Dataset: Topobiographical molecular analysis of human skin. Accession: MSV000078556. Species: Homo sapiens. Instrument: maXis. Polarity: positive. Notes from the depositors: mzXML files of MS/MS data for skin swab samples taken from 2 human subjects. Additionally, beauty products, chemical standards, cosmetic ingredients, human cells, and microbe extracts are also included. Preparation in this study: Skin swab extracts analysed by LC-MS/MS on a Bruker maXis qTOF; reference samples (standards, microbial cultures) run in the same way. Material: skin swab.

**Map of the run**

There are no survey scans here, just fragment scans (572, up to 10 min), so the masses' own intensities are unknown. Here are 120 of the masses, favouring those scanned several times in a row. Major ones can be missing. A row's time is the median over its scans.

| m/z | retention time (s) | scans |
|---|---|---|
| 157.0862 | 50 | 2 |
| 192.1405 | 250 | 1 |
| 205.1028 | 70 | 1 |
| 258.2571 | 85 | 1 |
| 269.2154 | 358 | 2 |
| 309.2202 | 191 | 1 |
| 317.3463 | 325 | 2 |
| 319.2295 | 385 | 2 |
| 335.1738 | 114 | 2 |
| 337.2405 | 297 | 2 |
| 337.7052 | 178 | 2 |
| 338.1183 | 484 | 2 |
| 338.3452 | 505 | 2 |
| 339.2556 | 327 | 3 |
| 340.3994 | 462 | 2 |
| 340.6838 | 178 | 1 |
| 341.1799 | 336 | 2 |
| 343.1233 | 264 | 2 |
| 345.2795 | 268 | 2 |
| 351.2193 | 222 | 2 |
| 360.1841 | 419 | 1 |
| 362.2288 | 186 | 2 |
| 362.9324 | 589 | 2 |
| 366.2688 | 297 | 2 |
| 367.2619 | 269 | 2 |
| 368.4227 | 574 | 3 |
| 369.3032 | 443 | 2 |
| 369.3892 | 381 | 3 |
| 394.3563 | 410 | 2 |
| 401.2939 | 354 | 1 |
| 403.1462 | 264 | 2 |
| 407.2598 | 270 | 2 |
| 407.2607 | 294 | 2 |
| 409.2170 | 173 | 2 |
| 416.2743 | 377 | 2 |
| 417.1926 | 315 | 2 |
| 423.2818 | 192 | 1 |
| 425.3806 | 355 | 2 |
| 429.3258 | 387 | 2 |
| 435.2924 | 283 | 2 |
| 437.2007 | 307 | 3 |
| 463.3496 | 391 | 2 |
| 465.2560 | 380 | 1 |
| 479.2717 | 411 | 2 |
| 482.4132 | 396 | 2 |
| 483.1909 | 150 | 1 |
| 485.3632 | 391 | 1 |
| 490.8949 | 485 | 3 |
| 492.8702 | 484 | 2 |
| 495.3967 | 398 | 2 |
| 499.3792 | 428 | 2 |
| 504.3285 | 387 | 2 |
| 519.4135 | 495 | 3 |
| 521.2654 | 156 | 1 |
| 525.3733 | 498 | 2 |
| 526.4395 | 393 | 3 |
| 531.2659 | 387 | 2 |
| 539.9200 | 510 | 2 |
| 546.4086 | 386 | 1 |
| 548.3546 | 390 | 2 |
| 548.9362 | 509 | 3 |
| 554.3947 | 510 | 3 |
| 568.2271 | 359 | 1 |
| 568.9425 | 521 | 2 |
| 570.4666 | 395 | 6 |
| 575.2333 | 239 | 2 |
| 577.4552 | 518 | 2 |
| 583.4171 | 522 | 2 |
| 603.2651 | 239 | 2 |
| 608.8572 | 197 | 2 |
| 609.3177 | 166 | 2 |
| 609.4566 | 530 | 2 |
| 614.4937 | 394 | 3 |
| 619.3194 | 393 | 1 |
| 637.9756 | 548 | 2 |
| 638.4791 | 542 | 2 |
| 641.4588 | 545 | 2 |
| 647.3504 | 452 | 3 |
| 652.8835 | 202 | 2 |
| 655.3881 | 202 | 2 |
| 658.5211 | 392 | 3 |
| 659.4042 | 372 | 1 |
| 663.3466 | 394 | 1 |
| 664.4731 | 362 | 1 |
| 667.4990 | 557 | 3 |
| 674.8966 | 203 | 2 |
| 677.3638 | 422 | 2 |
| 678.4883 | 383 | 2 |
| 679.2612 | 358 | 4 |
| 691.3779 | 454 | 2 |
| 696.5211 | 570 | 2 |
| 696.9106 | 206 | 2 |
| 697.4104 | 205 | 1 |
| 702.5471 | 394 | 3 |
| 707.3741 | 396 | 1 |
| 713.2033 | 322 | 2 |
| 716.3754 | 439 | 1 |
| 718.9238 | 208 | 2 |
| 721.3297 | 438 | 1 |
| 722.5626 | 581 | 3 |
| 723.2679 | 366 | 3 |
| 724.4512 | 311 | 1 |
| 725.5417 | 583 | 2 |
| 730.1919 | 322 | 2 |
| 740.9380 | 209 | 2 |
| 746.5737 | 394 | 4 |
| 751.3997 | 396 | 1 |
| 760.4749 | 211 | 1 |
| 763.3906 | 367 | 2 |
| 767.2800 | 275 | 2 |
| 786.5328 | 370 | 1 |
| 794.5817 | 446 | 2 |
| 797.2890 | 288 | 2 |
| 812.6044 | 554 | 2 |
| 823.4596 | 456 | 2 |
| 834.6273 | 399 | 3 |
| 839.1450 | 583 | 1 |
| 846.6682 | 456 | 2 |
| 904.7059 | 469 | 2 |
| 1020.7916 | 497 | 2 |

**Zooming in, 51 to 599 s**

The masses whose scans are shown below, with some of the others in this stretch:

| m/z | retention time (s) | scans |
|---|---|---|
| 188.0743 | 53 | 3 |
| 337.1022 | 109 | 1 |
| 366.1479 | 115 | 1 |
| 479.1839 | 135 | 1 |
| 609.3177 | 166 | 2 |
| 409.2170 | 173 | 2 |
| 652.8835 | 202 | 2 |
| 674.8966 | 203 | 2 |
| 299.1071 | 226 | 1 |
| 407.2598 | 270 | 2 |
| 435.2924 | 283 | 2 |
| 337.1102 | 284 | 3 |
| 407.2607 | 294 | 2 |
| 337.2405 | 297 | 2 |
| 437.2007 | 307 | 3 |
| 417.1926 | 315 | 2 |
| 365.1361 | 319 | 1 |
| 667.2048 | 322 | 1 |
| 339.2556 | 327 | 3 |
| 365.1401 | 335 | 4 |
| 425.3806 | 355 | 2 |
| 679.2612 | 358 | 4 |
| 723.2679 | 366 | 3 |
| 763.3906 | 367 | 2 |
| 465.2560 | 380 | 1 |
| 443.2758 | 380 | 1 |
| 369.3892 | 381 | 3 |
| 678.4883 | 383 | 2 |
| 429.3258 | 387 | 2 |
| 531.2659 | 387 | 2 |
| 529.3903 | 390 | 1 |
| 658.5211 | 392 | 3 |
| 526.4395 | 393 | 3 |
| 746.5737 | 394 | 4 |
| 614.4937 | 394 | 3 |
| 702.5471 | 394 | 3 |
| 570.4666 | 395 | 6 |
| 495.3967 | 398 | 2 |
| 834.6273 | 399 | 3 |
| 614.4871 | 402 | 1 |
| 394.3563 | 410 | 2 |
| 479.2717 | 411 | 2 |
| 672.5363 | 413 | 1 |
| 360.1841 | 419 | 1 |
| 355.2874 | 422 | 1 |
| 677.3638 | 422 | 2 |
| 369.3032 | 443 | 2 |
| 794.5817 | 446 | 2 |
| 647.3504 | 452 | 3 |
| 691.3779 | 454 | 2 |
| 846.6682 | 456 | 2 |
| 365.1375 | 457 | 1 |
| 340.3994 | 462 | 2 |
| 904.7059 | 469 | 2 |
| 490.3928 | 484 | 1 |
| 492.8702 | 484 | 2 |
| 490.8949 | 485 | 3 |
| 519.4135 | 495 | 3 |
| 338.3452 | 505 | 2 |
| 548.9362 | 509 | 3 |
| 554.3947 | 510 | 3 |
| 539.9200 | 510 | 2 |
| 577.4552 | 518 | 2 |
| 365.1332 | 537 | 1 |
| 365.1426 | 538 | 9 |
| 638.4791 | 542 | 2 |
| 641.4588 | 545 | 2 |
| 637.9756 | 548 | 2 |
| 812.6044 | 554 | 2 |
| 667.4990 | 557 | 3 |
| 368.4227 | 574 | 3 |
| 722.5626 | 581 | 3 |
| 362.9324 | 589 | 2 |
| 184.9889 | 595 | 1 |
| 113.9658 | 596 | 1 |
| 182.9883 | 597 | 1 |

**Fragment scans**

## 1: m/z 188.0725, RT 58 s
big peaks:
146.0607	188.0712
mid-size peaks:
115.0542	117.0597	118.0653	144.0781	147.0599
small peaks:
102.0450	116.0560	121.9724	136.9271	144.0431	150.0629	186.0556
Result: The ion is C11H10NO2+.
Fragment ions:
- 188.0712: C11H10NO2+ (precursor)
- 146.0607: C9H8NO+ (loss of C2H2O)
- 144.0781: C10H10N+ (loss of CO2)
- 144.0431: C9H6NO+ (loss of C2H4O)
- 118.0653: C8H8N+ (loss of C3H2O2)
- 115.0542: C9H7+ (loss of C2H3NO2)

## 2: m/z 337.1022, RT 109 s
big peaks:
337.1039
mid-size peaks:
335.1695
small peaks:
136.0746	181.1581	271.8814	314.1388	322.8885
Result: The ion is C18H18NaO5+. This ion alone may not settle the call.

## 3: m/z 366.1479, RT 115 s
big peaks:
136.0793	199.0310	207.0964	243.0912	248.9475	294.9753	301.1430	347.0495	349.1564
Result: Tentative composition C16H25NNaO7+. This ion alone may not settle the call.

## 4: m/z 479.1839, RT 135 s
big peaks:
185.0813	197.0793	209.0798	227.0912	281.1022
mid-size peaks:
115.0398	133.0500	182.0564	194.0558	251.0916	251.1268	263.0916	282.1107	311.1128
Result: Tentative composition C22H32NaO10+. The call may need more than this one scan.
Fragment ions:
- 311.1128: C15H19O7+
- 281.1022: C14H17O6+
- 263.0916: C14H15O5+
- 251.0916: C13H15O5+
- 227.0912: C11H15O5+
- 209.0798: C11H13O4+
- 185.0813: C9H13O4+
- 133.0500: C5H9O4+
- 115.0398: C5H7O3+

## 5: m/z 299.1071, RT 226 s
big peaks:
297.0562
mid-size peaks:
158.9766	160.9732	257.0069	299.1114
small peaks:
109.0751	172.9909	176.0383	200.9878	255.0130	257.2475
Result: Tentative composition C12H20NaO7+. This ion alone may not settle the call.

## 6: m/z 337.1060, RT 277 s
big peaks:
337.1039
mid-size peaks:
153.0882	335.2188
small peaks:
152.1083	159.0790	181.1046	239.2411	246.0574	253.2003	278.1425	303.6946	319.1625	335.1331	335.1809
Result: Tentative composition C18H18NaO5+. This ion alone may not settle the call.

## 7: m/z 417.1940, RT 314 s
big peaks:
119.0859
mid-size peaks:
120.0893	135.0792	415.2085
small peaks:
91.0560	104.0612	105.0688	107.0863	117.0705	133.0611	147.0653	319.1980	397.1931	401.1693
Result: Tentative composition C23H29O7+. A better scan would help confirm this.
Fragment ions:
- 147.0653: C6H11O4+
- 135.0792: C9H11O+
- 119.0859: C9H11+
- 117.0705: C9H9+
- 107.0863: C8H11+
- 105.0688: C8H9+

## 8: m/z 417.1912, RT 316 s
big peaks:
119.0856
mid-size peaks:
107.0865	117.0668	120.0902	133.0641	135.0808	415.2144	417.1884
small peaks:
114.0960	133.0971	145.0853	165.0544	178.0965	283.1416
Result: The ion is C23H29O7+.
Fragment ions:
- 417.1884: C23H29O7+ (precursor)
- 165.0544: C9H9O3+
- 145.0853: C7H13O3+
- 135.0808: C9H11O+
- 133.0641: C9H9O+
- 119.0856: C9H11+
- 107.0865: C8H11+

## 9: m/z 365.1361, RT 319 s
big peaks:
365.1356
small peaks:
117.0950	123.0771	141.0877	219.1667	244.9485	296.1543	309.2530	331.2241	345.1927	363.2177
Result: Tentative composition C20H22NaO5+. This ion alone may not settle the call.

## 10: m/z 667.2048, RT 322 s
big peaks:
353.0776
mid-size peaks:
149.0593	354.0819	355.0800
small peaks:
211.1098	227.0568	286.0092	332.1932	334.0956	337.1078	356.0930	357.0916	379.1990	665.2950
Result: Tentative composition C32H36NaO14+. A better scan would help confirm this.
Fragment ions:
- 149.0593: C9H9O2+

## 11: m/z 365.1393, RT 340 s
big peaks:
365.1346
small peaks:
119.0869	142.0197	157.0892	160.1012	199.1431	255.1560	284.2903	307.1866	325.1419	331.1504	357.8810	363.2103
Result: Tentative composition C20H22NaO5+. This ion alone may not settle the call.

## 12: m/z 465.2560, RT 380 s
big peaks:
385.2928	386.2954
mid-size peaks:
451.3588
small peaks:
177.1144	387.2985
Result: [M+Na]+ of C20H43O8P; a weak lead is CCCCCCCCCCCCOCCOCCOCCOCCOP(=O)(O)O or something close to it. This ion alone may not settle the call.
Fragment ions:
- 385.2928: C20H42NaO5+ (loss of HPO3)

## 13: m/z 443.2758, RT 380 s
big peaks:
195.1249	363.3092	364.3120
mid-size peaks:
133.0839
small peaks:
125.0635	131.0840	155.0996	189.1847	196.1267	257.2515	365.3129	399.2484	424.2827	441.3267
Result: Appears at about the same time as scan 12, and the two masses fit one molecule, C20H43O8P, as [M+Na]+ there and [M+H]+ here. [M+H]+ of C20H43O8P; a weak lead is CCCCCCCCCCCCOCCOCCOCCOCCOP(=O)(O)O or something close to it.
Fragment ions:
- 399.2484: C18H40O7P+ (loss of C2H4O)
- 363.3092: C20H43O5+ (loss of HPO3)
- 189.1847: C11H25O2+
- 133.0839: C6H13O3+
- 131.0840: C10H11+

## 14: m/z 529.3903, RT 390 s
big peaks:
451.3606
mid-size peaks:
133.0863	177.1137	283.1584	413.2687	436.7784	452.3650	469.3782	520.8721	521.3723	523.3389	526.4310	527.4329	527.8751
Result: Tentative composition C33H53O5+.

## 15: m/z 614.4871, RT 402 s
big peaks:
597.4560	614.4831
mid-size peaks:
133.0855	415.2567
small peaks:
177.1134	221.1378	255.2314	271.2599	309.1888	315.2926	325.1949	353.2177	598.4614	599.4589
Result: Ion C31H68NO10+, likely [M+NH4]+ of C31H64O10; structure open.
Fragment ions:
- 614.4831: C31H68NO10+ (precursor)
- 597.4560: C31H65O10+ (loss of NH3)
- 309.1888: C14H29O7+
- 271.2599: C17H35O2+
- 255.2314: C16H31O2+
- 221.1378: C10H21O5+
- 133.0855: C6H13O3+

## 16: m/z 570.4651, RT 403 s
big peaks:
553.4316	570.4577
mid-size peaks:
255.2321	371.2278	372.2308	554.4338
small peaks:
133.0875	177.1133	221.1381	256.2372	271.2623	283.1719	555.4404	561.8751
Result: Tentative composition C29H64NO9+.
Fragment ions:
- 570.4577: C29H64NO9+ (precursor)
- 553.4316: C29H61O9+ (loss of NH3)
- 371.2278: C16H35O9+
- 283.1719: C12H27O7+
- 271.2623: C17H35O2+
- 255.2321: C16H31O2+
- 221.1381: C10H21O5+
Possible structures for C29H60O9 [M+NH4]+ (probability):
- 27% CCCCCCCCCCCCCOCCOCCOCCOCCOCCOCCOCCOCCO
- 4% CC(C)CCCCCCCCCCOCCOCCOCCOCCOCCOCCOCCOCCO
- 69% other

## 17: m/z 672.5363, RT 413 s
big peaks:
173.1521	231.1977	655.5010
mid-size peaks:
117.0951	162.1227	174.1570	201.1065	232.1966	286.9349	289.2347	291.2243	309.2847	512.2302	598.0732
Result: Tentative composition C36H75NNaO8+. This ion alone may not settle the call.
Fragment ions:
- 655.5010: C36H72NaO8+ (loss of NH3)
- 289.2347: C16H33O4+
- 201.1065: C8H18NaO4+
- 173.1521: C10H21O2+

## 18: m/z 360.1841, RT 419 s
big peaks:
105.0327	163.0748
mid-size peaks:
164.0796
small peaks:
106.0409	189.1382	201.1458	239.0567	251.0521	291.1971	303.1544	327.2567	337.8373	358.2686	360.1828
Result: [M+NH4]+ of C20H22O5; probably Di(propylene glycol) dibenzoate, CC(COCC(C)OC(=O)c1ccccc1)OC(=O)c1ccccc1 or a near isomer.
Fragment ions:
- 360.1828: C20H26NO5+ (precursor)
- 303.1544: C18H23O4+ (loss of C2H3NO)
- 201.1458: C11H21O3+
- 163.0748: C10H11O2+
- 105.0327: C7H5O+
Possible structures for C20H22O5 [M+NH4]+ (probability):
- 33% Di(propylene glycol) dibenzoate, CC(COCC(C)OC(=O)c1ccccc1)OC(=O)c1ccccc1
- 14% 2-(2-benzoyloxypropoxy)propyl benzoate, CC(COC(=O)c1ccccc1)OCC(C)OC(=O)c1ccccc1
- 6% 2-(1-benzoyloxypropan-2-yloxy)propyl benzoate, CC(COC(=O)c1ccccc1)OC(C)COC(=O)c1ccccc1
- 4% 3-(3-benzoyloxypropoxy)propyl benzoate, O=C(OCCCOCCCOC(=O)c1ccccc1)c1ccccc1
- 43% other

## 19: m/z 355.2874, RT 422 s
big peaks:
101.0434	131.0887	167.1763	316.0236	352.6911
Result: Tentative composition C21H39O4+. A better scan would help confirm this.

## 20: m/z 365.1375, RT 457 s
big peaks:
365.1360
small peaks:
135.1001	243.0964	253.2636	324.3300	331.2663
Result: Tentative composition C20H22NaO5+. This ion alone may not settle the call.

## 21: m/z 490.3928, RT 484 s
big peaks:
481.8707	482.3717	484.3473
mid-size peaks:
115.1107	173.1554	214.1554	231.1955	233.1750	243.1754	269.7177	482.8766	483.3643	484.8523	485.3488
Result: Tentative composition C30H52NO4+. A better scan would help confirm this. Some main peaks are unassigned, so the spectrum may be mixed.

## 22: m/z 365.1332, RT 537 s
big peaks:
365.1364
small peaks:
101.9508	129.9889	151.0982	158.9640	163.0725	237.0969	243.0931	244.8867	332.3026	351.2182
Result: Tentative composition C20H22NaO5+. A better scan would help confirm this.

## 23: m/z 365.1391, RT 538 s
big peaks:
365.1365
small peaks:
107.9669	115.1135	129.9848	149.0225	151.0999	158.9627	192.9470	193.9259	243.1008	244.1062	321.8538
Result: Tentative composition C20H22NaO5+. A better scan would help confirm this.

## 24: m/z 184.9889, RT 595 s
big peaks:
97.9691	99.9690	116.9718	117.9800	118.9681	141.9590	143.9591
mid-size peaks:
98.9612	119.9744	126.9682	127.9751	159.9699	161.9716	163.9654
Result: Likely inorganic or metal-containing ion. A better scan would help confirm this.

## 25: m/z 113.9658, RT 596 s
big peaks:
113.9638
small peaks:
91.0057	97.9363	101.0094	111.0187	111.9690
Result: Likely inorganic or metal-containing ion. A better scan would help confirm this.

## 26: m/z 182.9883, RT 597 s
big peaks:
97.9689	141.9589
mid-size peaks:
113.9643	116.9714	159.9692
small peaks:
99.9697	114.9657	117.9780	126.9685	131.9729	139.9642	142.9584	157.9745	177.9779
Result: Likely inorganic or metal-containing ion.

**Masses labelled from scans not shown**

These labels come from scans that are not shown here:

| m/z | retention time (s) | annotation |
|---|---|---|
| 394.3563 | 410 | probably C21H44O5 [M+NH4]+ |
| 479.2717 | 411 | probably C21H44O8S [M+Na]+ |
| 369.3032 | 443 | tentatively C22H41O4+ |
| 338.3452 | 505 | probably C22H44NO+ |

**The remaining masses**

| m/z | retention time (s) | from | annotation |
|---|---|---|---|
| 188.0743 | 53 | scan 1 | C11H10NO2+ |
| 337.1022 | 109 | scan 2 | probably C18H18NaO5+ |
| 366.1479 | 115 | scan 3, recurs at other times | tentatively C16H25NNaO7+ (perhaps background, or a peak's tail) |
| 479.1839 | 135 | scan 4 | tentatively C22H32NaO10+ |
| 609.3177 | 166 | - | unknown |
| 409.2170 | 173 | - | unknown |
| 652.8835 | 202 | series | probably an ethoxylated polymer, in a series 44.026 Da apart in neutral mass |
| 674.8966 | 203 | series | probably an ethoxylated polymer, in a series 44.026 Da apart in neutral mass |
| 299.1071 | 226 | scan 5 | tentatively C12H20NaO7+ |
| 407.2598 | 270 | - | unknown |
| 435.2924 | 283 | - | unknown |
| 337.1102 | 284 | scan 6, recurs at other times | tentatively C18H18NaO5+ (perhaps background, or a peak's tail) |
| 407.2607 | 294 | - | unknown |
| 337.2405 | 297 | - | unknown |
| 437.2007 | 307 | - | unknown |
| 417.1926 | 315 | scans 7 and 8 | tentatively C23H29O7+ |
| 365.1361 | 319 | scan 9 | tentatively C20H22NaO5+ |
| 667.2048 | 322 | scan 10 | tentatively C32H36NaO14+ |
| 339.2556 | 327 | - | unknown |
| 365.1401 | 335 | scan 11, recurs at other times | tentatively C20H22NaO5+ (perhaps background, or a peak's tail) |
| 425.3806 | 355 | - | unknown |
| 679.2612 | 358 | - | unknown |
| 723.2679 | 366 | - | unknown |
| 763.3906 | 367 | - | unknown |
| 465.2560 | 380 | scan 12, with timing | probably [M+Na]+ of the molecule that gives 443.2758 (tentatively CCCCCCCCCCCCOCCOCCOCCOCCOP(=O)(O)O or an isomer), usually a lab contaminant |
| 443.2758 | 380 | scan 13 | tentatively CCCCCCCCCCCCOCCOCCOCCOCCOP(=O)(O)O or an isomer, C20H43O8P [M+H]+, usually a lab contaminant |
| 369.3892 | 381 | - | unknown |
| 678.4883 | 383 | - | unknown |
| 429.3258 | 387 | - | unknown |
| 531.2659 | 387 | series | probably an ethoxylated polymer, in a series 44.026 Da apart in neutral mass |
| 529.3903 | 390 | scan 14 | tentatively C33H53O5+, in a PEG-type series, so probably a contaminant |
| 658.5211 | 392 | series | probably an ethoxylated polymer, in a series 44.026 Da apart in neutral mass |
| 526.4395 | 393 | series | probably an ethoxylated polymer, in a series 44.026 Da apart in neutral mass |
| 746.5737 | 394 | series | probably an ethoxylated polymer, in a series 44.026 Da apart in neutral mass |
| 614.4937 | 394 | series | probably an ethoxylated polymer, in a series 44.026 Da apart in neutral mass |
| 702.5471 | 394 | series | probably an ethoxylated polymer, in a series 44.026 Da apart in neutral mass |
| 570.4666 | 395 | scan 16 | tentatively C29H64NO9+, in a PEG-type series, so probably a contaminant |
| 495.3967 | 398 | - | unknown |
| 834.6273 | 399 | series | probably an ethoxylated polymer, in a series 44.026 Da apart in neutral mass |
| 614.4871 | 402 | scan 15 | probably C31H64O10 [M+NH4]+ |
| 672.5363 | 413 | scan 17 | tentatively C36H75NNaO8+ |
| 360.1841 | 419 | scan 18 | likely Di(propylene glycol) dibenzoate or an isomer, C20H22O5 [M+NH4]+, usually a lab contaminant |
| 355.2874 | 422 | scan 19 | tentatively C21H39O4+ |
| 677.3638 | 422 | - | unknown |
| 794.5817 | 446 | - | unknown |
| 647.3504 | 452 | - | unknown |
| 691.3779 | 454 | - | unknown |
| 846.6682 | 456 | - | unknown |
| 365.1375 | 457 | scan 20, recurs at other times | tentatively C20H22NaO5+ (perhaps background, or a peak's tail) |
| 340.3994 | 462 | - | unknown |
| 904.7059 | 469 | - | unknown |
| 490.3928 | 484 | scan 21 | tentatively C30H52NO4+ (the spectrum may be mixed) |
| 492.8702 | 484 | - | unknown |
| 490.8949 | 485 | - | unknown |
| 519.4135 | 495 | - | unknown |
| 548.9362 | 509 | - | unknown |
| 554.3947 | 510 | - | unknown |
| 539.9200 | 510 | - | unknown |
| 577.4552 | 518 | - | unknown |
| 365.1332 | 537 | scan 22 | tentatively C20H22NaO5+ |
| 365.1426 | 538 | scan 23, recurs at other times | tentatively C20H22NaO5+ (perhaps background, or a peak's tail) |
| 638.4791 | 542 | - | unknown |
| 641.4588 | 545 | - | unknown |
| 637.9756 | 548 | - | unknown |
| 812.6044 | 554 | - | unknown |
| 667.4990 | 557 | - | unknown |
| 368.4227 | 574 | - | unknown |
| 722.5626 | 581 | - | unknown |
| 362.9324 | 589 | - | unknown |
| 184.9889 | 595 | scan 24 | probably an inorganic or metal-containing ion |
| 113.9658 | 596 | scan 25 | probably an inorganic or metal-containing ion |
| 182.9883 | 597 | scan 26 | probably an inorganic or metal-containing ion |

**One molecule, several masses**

- At 380 s, 2 masses probably come from one molecule, tentatively CCCCCCCCCCCCOCCOCCOCCOCCOP(=O)(O)O or an isomer (C20H43O8P), usually a lab contaminant: 443.2758 [M+H]+ and 465.2560 [M+Na]+.